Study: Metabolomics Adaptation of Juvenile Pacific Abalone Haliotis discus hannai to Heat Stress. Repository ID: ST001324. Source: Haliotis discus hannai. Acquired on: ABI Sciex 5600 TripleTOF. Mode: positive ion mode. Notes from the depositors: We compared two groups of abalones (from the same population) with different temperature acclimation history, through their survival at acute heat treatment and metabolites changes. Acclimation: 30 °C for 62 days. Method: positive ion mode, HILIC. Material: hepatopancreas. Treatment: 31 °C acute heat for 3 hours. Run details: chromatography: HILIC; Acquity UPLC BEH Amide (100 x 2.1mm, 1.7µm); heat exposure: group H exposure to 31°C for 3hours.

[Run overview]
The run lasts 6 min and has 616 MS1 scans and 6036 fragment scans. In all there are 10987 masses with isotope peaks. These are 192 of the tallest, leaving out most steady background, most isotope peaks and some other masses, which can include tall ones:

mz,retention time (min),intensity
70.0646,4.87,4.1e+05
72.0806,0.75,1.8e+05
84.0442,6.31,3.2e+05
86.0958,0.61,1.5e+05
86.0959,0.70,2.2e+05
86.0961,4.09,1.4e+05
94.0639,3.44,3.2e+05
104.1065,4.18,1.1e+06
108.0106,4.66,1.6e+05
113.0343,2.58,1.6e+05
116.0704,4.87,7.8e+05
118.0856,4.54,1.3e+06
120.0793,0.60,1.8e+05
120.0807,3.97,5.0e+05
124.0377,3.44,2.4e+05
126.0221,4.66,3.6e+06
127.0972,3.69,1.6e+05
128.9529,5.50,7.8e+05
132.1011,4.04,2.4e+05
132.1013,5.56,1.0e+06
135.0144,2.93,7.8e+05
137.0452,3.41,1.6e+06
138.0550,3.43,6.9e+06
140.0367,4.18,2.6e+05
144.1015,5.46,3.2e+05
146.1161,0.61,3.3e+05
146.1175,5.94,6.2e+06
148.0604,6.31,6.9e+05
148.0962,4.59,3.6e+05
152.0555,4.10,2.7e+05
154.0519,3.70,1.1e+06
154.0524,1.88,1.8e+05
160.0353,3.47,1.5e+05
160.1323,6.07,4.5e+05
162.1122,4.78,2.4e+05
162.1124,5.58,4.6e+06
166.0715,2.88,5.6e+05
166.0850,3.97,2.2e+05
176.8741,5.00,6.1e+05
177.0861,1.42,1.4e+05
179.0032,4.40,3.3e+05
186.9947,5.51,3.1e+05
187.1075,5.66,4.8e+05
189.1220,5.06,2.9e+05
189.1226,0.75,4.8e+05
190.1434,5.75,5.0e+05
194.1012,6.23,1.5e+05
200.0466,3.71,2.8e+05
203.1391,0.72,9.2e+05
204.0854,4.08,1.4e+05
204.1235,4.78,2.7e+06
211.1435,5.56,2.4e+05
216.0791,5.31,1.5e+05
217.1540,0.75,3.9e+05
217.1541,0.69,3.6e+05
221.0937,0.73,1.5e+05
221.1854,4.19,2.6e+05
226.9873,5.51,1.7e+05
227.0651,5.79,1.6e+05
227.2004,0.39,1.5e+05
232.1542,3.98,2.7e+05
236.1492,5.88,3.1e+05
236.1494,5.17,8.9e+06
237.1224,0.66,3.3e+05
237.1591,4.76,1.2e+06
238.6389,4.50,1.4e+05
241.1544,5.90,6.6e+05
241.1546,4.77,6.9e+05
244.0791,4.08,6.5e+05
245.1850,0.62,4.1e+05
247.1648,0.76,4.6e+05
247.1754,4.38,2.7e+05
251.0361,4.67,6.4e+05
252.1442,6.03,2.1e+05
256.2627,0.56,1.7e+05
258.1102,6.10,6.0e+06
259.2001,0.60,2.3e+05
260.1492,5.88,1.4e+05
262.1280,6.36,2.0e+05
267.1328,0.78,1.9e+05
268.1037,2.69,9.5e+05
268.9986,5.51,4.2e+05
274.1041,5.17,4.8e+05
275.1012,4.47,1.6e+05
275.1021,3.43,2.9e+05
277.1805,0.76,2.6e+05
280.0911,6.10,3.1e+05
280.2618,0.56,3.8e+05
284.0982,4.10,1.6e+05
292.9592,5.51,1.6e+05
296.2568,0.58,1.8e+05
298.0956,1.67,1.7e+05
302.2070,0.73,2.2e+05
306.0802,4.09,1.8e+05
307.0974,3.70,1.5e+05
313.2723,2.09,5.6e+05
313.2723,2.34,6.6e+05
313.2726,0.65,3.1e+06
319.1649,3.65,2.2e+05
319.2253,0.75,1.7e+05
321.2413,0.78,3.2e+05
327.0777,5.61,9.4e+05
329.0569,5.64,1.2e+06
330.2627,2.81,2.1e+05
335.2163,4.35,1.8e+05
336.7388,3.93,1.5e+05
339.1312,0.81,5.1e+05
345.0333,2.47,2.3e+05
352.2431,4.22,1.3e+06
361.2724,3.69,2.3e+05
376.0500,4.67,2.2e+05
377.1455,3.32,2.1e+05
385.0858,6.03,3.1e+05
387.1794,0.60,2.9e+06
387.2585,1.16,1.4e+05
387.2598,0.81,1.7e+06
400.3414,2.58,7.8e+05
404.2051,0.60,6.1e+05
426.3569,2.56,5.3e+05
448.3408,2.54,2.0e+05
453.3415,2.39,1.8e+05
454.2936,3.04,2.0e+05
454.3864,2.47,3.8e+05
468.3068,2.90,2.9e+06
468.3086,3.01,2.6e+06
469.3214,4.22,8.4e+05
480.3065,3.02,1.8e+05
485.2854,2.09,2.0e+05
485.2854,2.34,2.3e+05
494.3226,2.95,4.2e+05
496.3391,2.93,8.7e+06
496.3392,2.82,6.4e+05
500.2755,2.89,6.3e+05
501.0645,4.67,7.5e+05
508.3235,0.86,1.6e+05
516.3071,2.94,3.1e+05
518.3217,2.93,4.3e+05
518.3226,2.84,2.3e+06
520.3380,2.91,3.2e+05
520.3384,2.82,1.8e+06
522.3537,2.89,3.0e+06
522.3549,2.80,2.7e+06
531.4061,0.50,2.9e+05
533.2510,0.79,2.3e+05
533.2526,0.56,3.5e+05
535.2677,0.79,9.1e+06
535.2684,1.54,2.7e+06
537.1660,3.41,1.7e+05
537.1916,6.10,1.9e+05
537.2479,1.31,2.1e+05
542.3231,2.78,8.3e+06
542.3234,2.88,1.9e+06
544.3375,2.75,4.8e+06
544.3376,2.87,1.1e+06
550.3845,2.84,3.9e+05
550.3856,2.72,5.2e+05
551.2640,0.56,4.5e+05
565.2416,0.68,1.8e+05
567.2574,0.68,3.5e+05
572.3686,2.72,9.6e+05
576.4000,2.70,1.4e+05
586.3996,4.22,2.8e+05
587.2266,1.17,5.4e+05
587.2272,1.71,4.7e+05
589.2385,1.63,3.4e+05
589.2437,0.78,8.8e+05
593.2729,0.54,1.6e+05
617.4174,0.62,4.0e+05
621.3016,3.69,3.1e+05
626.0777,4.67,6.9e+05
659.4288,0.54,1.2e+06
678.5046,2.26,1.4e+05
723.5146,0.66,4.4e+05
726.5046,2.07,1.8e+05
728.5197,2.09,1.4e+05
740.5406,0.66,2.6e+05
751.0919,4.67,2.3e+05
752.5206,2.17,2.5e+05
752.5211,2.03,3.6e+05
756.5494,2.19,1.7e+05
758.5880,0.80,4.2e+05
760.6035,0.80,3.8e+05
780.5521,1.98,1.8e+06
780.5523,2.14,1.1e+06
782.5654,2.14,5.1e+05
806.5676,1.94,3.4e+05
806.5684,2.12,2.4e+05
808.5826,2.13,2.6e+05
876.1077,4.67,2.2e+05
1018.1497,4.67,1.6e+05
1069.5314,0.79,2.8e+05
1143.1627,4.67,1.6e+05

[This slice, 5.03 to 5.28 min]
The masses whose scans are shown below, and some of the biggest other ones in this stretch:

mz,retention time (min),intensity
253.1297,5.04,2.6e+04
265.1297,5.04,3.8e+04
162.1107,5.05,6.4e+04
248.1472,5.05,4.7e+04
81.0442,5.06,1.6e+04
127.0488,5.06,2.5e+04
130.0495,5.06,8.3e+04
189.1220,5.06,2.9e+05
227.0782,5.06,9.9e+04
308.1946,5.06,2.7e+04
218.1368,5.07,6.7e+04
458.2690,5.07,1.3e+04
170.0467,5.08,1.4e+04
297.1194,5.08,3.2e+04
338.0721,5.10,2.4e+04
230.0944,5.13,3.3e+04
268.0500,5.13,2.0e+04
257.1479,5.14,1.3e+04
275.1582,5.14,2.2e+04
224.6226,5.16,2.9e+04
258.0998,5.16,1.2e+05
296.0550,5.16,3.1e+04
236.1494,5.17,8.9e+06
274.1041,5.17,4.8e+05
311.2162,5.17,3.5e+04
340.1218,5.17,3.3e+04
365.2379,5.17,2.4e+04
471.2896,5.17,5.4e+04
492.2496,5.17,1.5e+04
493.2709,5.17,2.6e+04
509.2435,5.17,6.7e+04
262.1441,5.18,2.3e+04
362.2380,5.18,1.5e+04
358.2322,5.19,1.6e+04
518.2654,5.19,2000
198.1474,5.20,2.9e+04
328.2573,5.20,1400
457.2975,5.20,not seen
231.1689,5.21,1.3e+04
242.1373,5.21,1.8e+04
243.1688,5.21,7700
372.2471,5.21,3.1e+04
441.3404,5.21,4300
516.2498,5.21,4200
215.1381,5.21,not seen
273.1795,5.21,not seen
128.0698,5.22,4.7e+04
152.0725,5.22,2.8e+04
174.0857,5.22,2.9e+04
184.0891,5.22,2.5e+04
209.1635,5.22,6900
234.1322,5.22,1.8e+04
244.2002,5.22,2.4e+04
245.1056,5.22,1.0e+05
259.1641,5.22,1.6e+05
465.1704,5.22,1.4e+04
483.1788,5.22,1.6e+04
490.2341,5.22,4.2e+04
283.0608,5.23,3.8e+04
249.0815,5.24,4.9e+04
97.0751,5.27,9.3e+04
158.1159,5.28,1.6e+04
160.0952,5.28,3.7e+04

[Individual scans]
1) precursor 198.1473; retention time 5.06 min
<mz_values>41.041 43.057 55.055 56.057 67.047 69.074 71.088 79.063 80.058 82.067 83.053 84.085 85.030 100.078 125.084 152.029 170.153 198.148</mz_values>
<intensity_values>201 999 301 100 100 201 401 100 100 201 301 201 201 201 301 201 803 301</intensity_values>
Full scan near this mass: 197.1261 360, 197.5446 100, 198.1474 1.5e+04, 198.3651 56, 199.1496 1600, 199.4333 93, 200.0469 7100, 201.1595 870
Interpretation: Tentative composition C11H20NO2+. Some main peaks are unassigned, so the spectrum may be mixed.

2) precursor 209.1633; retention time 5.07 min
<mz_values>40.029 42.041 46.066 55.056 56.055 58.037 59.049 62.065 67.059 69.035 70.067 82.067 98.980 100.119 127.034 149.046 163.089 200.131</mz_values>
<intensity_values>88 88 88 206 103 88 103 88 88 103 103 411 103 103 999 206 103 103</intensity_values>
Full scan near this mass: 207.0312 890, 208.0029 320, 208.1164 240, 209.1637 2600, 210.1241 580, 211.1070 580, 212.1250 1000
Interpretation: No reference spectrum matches. Formula: undetermined. Fragments with one fitting formula: 70.067 C4H8N+, 59.049 C3H7O+, 46.066 C2H8N+.

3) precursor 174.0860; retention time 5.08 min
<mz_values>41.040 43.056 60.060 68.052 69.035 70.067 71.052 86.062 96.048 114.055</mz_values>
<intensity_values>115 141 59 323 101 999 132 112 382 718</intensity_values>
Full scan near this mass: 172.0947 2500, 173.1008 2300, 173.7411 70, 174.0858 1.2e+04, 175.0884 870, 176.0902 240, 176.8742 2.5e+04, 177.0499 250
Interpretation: Ion C6H12N3O3+, likely [M+H]+ of C6H11N3O3; structure open.
Chance of each structure for C6H11N3O3 [M+H]+: 2-oxoarginine, N=C(N)NCCCC(=O)C(=O)O, p=45%; 5-(hydrazinylmethylideneamino)-2-oxopentanoic acid, NN=CNCCCC(=O)C(=O)O, p=4%; not listed, p=51%
Fragment ions: 41.040 = C3H5+; 43.056 = C3H7+; 69.035 = C4H5O+; 70.067 = C4H8N+; 86.062 = C4H8NO+; 114.055 = C5H8NO2+

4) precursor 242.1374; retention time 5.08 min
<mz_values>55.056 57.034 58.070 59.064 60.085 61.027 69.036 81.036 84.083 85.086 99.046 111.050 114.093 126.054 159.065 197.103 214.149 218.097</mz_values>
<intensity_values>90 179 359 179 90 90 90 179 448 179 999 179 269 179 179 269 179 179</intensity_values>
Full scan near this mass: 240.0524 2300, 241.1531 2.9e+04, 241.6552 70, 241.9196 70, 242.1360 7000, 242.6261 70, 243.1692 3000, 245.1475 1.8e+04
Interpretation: Ion formula C12H20NO4+; adduct and structure open. This ion alone may not settle the call.
Fragment ions: 57.034 = C3H5O+; 84.083 = C5H10N+; 99.046 = C5H7O2+; 114.093 = C6H12NO+; 159.065 = C7H11O4+

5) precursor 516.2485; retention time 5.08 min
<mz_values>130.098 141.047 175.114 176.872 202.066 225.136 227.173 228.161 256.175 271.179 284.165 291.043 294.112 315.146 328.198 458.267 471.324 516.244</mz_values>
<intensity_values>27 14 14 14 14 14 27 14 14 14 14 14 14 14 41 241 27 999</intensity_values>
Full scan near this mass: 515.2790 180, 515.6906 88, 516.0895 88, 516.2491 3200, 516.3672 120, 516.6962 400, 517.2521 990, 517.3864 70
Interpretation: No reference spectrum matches. Candidate ion formulas, none certain: C28H36F2N3O2S+ 0.41.

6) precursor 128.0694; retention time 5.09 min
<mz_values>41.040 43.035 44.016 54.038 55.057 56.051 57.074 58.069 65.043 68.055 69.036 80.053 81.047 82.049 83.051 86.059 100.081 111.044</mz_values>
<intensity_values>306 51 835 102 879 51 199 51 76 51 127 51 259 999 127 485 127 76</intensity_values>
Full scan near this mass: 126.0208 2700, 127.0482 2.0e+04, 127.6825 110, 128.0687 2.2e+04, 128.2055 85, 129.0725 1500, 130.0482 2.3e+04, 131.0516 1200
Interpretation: Tentative composition C6H10NO2+. A better scan would help confirm this. Some main peaks are unassigned, so the spectrum may be mixed.

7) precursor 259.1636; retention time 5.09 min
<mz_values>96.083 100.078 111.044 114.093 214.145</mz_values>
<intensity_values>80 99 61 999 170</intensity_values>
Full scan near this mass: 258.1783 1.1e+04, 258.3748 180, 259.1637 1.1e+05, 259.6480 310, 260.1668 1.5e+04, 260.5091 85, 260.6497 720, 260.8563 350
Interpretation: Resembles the [M+H]+ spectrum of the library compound (CCCC(=O)NCCCCCC(=O)O, m/z 202.1438); the precursor differs by +C2H3NO. Formula C12H22N2O4, [M+H]+. The scaffold is a hypothesis.
Fragment ions: 96.083 = C6H10N+; 100.078 = C5H10NO+; 114.093 = C6H12NO+

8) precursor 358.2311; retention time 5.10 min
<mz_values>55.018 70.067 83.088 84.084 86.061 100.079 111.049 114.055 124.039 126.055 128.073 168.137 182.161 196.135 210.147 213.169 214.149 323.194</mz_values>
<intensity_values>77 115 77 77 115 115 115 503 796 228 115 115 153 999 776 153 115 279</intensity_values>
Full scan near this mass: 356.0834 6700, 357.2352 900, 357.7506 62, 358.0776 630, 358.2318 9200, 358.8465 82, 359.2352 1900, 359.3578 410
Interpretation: Ion C17H32N3O5+, likely [M+H]+ of C17H31N3O5; structure open. A better scan would help confirm this.
Fragment ions: 55.018 = C3H3O+; 70.067 = C4H8N+; 86.061 = C4H8NO+; 114.055 = C5H8NO2+; 124.039 = C6H6NO2+; 126.055 = C6H8NO2+; 196.135 = C11H18NO2+; 210.147 = C7H20N3O4+

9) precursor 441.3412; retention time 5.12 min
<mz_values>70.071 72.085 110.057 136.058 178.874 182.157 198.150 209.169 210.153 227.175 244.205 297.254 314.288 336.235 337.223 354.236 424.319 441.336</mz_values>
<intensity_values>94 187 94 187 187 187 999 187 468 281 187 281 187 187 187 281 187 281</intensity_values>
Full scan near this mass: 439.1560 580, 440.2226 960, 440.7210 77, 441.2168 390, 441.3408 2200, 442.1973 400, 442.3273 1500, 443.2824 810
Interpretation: Ion C23H45N4O4+, likely [M+H]+ of C23H44N4O4; structure open. A better scan would help confirm this.
Fragment ions: 182.157 = C11H20NO+; 198.150 = C11H20NO2+; 227.175 = C12H23N2O2+; 244.205 = C12H26N3O2+; 297.254 = C17H33N2O2+; 314.288 = C22H36N+; 424.319 = C23H42N3O4+

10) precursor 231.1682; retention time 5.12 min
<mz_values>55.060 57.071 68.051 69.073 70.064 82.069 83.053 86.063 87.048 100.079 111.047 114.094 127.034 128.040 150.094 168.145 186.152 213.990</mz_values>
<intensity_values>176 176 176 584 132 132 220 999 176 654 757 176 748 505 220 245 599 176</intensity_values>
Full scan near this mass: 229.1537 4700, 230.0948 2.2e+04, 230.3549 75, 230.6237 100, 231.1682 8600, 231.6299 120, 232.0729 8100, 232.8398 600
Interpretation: Tentative composition C11H23N2O3+. The call may need more than this one scan. Some main peaks are unassigned, so the spectrum may be mixed.

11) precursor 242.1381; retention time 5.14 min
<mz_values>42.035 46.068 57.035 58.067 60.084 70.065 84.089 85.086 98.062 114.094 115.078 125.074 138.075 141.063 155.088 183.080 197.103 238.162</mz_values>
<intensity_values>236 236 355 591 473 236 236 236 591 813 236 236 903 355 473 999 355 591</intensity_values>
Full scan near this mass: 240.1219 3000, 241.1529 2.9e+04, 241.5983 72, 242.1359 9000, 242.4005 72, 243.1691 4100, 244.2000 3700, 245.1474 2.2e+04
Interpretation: Ion formula C12H20NO4+; adduct and structure open. This ion alone may not settle the call.

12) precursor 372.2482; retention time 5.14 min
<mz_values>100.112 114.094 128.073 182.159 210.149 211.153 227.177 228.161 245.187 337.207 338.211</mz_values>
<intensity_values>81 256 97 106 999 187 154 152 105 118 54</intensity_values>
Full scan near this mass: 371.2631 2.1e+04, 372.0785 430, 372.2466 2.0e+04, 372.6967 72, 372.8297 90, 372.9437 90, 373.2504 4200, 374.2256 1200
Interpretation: Tentative composition C18H34N3O5+.
Fragment ions: 100.112 = C6H14N+; 210.149 = C12H20NO2+; 227.177 = C12H23N2O2+; 228.161 = C12H22NO3+; 245.187 = C12H25N2O3+

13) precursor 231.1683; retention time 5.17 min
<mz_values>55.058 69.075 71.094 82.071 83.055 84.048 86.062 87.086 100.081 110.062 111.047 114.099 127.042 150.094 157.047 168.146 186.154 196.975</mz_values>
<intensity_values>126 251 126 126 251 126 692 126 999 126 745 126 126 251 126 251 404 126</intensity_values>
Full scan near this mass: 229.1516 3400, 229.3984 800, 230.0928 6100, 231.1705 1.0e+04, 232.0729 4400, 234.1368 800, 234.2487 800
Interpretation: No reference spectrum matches. Formula: undetermined.

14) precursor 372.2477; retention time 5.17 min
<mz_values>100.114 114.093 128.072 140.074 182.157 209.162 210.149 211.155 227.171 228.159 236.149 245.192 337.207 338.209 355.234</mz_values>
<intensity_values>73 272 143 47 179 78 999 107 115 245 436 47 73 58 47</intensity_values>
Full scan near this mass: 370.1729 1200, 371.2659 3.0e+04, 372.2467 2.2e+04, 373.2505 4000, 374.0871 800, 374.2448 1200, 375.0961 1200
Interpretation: Tentative composition C18H34N3O5+.
Fragment ions: 100.114 = C6H14N+; 114.093 = C6H12NO+; 128.072 = C6H10NO2+; 182.157 = C11H20NO+; 210.149 = C12H20NO2+; 236.149 = C10H22NO5+; 245.192 = C17H25O+; 338.209 = C17H28N3O4+

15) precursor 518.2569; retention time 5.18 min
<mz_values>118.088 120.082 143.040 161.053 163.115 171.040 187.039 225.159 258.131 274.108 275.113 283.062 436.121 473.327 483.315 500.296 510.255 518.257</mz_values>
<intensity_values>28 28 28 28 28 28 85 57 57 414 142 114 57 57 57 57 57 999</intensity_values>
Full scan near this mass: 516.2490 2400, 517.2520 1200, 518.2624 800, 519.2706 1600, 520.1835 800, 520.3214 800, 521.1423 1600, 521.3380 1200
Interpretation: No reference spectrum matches. Candidate ion formulas, none certain: C24H40NO11+ 0.16. Fragments with one fitting formula: 171.040 C6H7N2O4+, 120.082 C8H10N+, 118.088 C5H12NO2+.

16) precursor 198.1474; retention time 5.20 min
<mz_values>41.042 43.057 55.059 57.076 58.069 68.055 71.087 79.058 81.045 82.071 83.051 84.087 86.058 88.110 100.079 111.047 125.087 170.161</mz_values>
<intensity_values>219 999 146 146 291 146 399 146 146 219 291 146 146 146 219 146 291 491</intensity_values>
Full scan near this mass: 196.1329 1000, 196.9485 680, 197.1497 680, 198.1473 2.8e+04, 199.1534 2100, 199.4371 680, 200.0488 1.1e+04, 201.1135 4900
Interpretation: Ion formula C11H20NO2+; adduct and structure open. This ion alone may not settle the call. Some main peaks are unassigned, so the spectrum may be mixed.

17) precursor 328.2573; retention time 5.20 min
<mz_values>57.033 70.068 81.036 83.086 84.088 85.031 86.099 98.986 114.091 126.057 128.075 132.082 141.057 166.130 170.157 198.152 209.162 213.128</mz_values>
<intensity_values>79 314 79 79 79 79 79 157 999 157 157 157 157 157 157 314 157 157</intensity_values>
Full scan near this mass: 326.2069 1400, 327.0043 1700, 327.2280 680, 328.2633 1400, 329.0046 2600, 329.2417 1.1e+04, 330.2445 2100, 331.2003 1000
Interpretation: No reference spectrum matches. Formula: undetermined. Fragments with one fitting formula: 86.099 C5H12N+, 83.086 C6H11+, 57.033 C3H5O+.

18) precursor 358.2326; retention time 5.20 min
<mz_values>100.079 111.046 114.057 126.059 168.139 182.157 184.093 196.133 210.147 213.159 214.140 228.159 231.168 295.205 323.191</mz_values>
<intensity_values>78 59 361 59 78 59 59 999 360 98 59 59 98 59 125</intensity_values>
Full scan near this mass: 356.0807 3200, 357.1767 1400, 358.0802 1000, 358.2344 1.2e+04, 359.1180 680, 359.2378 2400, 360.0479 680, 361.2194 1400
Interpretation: Ion C17H32N3O5+, likely [M+H]+ of C17H31N3O5; structure open.
Fragment ions: 111.046 = C6H7O2+; 114.057 = C5H8NO2+; 168.139 = C10H18NO+; 182.157 = C11H20NO+; 184.093 = C4H14N3O5+; 196.133 = C11H18NO2+; 210.147 = C7H20N3O4+; 295.205 = C16H27N2O3+

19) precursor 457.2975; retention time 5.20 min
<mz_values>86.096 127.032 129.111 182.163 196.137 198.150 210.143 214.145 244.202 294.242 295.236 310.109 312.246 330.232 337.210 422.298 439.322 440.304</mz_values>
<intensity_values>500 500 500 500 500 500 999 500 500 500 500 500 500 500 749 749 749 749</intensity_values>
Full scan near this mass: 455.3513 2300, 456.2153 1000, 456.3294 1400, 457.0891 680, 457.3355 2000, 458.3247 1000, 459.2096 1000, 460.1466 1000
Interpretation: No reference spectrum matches. Formula: undetermined. Fragments with one fitting formula: 86.096 C5H12N+. Often a marker: 86.096 (leucine or isoleucine immonium); isomers are possible.

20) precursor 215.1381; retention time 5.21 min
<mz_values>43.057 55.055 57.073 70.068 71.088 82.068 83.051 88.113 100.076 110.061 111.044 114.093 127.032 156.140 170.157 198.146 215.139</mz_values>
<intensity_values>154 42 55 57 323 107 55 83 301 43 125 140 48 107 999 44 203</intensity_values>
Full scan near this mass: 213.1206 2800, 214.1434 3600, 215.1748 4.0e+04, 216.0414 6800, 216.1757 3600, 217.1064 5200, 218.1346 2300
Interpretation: Tentative composition C10H19N2O3+. Some main peaks are unassigned, so the spectrum may be mixed.

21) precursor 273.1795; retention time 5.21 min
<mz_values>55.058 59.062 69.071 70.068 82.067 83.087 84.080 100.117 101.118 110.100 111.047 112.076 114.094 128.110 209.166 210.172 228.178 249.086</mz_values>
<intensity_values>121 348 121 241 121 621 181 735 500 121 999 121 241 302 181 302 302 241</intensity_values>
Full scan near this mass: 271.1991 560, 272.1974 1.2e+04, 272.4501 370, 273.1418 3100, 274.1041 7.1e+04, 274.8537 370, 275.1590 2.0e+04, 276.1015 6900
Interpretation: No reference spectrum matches. Formula: undetermined. Losses from the precursor: CH2O2 + H2O to 209.166. Fragments with one fitting formula: 84.080 C5H10N+, 69.071 C5H9+, 59.062 C2H7N2+. Often a marker: 84.080 (lysine or pipecolate immonium); isomers are possible.

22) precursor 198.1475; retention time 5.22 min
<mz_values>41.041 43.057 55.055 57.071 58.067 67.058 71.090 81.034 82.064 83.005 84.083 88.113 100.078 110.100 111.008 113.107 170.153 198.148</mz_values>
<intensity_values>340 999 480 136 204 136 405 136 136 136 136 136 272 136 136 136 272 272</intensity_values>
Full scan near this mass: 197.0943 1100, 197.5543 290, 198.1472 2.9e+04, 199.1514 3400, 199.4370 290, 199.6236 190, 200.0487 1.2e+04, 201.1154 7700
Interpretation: Tentative composition C11H20NO2+. Some main peaks are unassigned, so the spectrum may be mixed.

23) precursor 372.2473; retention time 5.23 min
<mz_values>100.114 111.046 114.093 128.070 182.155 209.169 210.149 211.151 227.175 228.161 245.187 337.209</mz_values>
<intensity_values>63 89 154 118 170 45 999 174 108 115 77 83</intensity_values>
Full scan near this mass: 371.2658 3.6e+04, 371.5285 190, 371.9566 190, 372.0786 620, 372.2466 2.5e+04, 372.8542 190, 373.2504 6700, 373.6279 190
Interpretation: Tentative composition C18H34N3O5+.
Fragment ions: 100.114 = C6H14N+; 111.046 = C6H7O2+; 114.093 = C6H12NO+; 128.070 = C6H10NO2+; 182.155 = C11H20NO+; 209.169 = C12H21N2O+; 210.149 = C12H20NO2+; 228.161 = C12H22NO3+; 245.187 = C12H25N2O3+

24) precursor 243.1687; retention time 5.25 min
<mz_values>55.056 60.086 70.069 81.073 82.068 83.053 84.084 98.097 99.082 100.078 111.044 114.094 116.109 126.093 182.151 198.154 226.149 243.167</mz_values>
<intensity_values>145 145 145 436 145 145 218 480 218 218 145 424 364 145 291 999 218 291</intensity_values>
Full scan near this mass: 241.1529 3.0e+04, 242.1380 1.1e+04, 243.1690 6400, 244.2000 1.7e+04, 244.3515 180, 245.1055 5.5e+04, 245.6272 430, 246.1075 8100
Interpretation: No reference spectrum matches. Formula: undetermined. Fragments with one fitting formula: 98.097 C6H12N+.

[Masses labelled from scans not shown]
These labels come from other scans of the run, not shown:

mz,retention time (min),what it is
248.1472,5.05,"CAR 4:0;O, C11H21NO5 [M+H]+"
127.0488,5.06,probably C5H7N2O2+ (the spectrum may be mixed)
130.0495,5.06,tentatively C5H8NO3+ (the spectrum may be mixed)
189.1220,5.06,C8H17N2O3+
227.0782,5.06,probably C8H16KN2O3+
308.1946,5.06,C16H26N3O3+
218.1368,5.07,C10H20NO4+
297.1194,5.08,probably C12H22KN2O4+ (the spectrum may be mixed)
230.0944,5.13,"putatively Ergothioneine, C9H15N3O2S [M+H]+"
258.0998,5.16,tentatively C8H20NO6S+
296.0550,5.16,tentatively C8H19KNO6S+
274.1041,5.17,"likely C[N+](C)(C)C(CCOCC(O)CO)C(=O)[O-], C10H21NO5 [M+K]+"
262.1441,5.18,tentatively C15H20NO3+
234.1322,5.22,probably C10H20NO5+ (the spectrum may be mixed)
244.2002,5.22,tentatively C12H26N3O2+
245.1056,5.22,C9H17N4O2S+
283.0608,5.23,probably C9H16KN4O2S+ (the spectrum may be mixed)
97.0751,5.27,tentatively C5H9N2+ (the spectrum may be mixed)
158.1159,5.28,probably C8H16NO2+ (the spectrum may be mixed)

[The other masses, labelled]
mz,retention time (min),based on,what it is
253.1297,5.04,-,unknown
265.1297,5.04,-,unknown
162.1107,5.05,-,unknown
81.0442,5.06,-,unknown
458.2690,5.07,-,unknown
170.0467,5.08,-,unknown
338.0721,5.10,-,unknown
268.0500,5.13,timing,probably [M+K]+ of the molecule that gives 230.0944 (putatively Ergothioneine)
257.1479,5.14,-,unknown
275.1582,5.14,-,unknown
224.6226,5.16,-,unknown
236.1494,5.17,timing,probably [M+H]+ of the molecule that gives 274.1041 (likely C[N+](C)(C)C(CCOCC(O)CO)C(=O)[O-])
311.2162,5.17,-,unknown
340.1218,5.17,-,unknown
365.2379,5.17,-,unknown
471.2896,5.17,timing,probably [2M+H]+ of the molecule that gives 274.1041 (likely C[N+](C)(C)C(CCOCC(O)CO)C(=O)[O-])
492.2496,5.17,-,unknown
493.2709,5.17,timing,probably [2M+Na]+ of the molecule that gives 274.1041 (likely C[N+](C)(C)C(CCOCC(O)CO)C(=O)[O-])
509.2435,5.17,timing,probably [2M+K]+ of the molecule that gives 274.1041 (likely C[N+](C)(C)C(CCOCC(O)CO)C(=O)[O-])
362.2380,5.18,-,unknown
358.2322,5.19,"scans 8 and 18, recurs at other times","probably C17H31N3O5 [M+H]+ (perhaps background, or a peak's tail)"
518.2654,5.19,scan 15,unknown
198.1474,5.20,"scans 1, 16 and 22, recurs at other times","tentatively C11H20NO2+ (the spectrum may be mixed) (perhaps background, or a peak's tail)"
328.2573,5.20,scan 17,unknown
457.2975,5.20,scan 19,unknown
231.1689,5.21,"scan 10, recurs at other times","tentatively C11H23N2O3+ (the spectrum may be mixed) (perhaps background, or a peak's tail)"
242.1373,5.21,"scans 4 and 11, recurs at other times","probably C12H20NO4+ (perhaps background, or a peak's tail)"
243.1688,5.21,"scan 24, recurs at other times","unknown (perhaps background, or a peak's tail)"
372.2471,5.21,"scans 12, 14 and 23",tentatively C18H34N3O5+
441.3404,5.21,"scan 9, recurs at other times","probably C23H44N4O4 [M+H]+ (perhaps background, or a peak's tail)"
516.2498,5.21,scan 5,unknown
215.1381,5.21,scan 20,"tentatively C10H19N2O3+ (the spectrum may be mixed) (not in the survey scan, so doubtful)"
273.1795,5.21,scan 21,unknown
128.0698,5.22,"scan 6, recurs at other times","tentatively C6H10NO2+ (the spectrum may be mixed) (perhaps background, or a peak's tail)"
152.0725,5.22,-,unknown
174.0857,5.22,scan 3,probably C6H11N3O3 [M+H]+
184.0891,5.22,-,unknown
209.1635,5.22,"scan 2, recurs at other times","unknown (perhaps background, or a peak's tail)"
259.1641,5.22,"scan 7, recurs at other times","probably C12H22N2O4 [M+H]+ (perhaps background, or a peak's tail)"
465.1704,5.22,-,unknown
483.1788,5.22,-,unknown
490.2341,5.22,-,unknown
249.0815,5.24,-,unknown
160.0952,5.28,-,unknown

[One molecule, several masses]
- At 5.13 min, 2 masses probably come from one molecule, putatively Ergothioneine (C9H15N3O2S): 230.0944 [M+H]+ and 268.0500 [M+K]+.
- At 5.17 min, 5 masses probably come from one molecule, likely C[N+](C)(C)C(CCOCC(O)CO)C(=O)[O-] (C10H21NO5): 274.1041 [M+K]+, 236.1494 [M+H]+, 471.2896 [2M+H]+, 493.2709 [2M+Na]+ and 509.2435 [2M+K]+.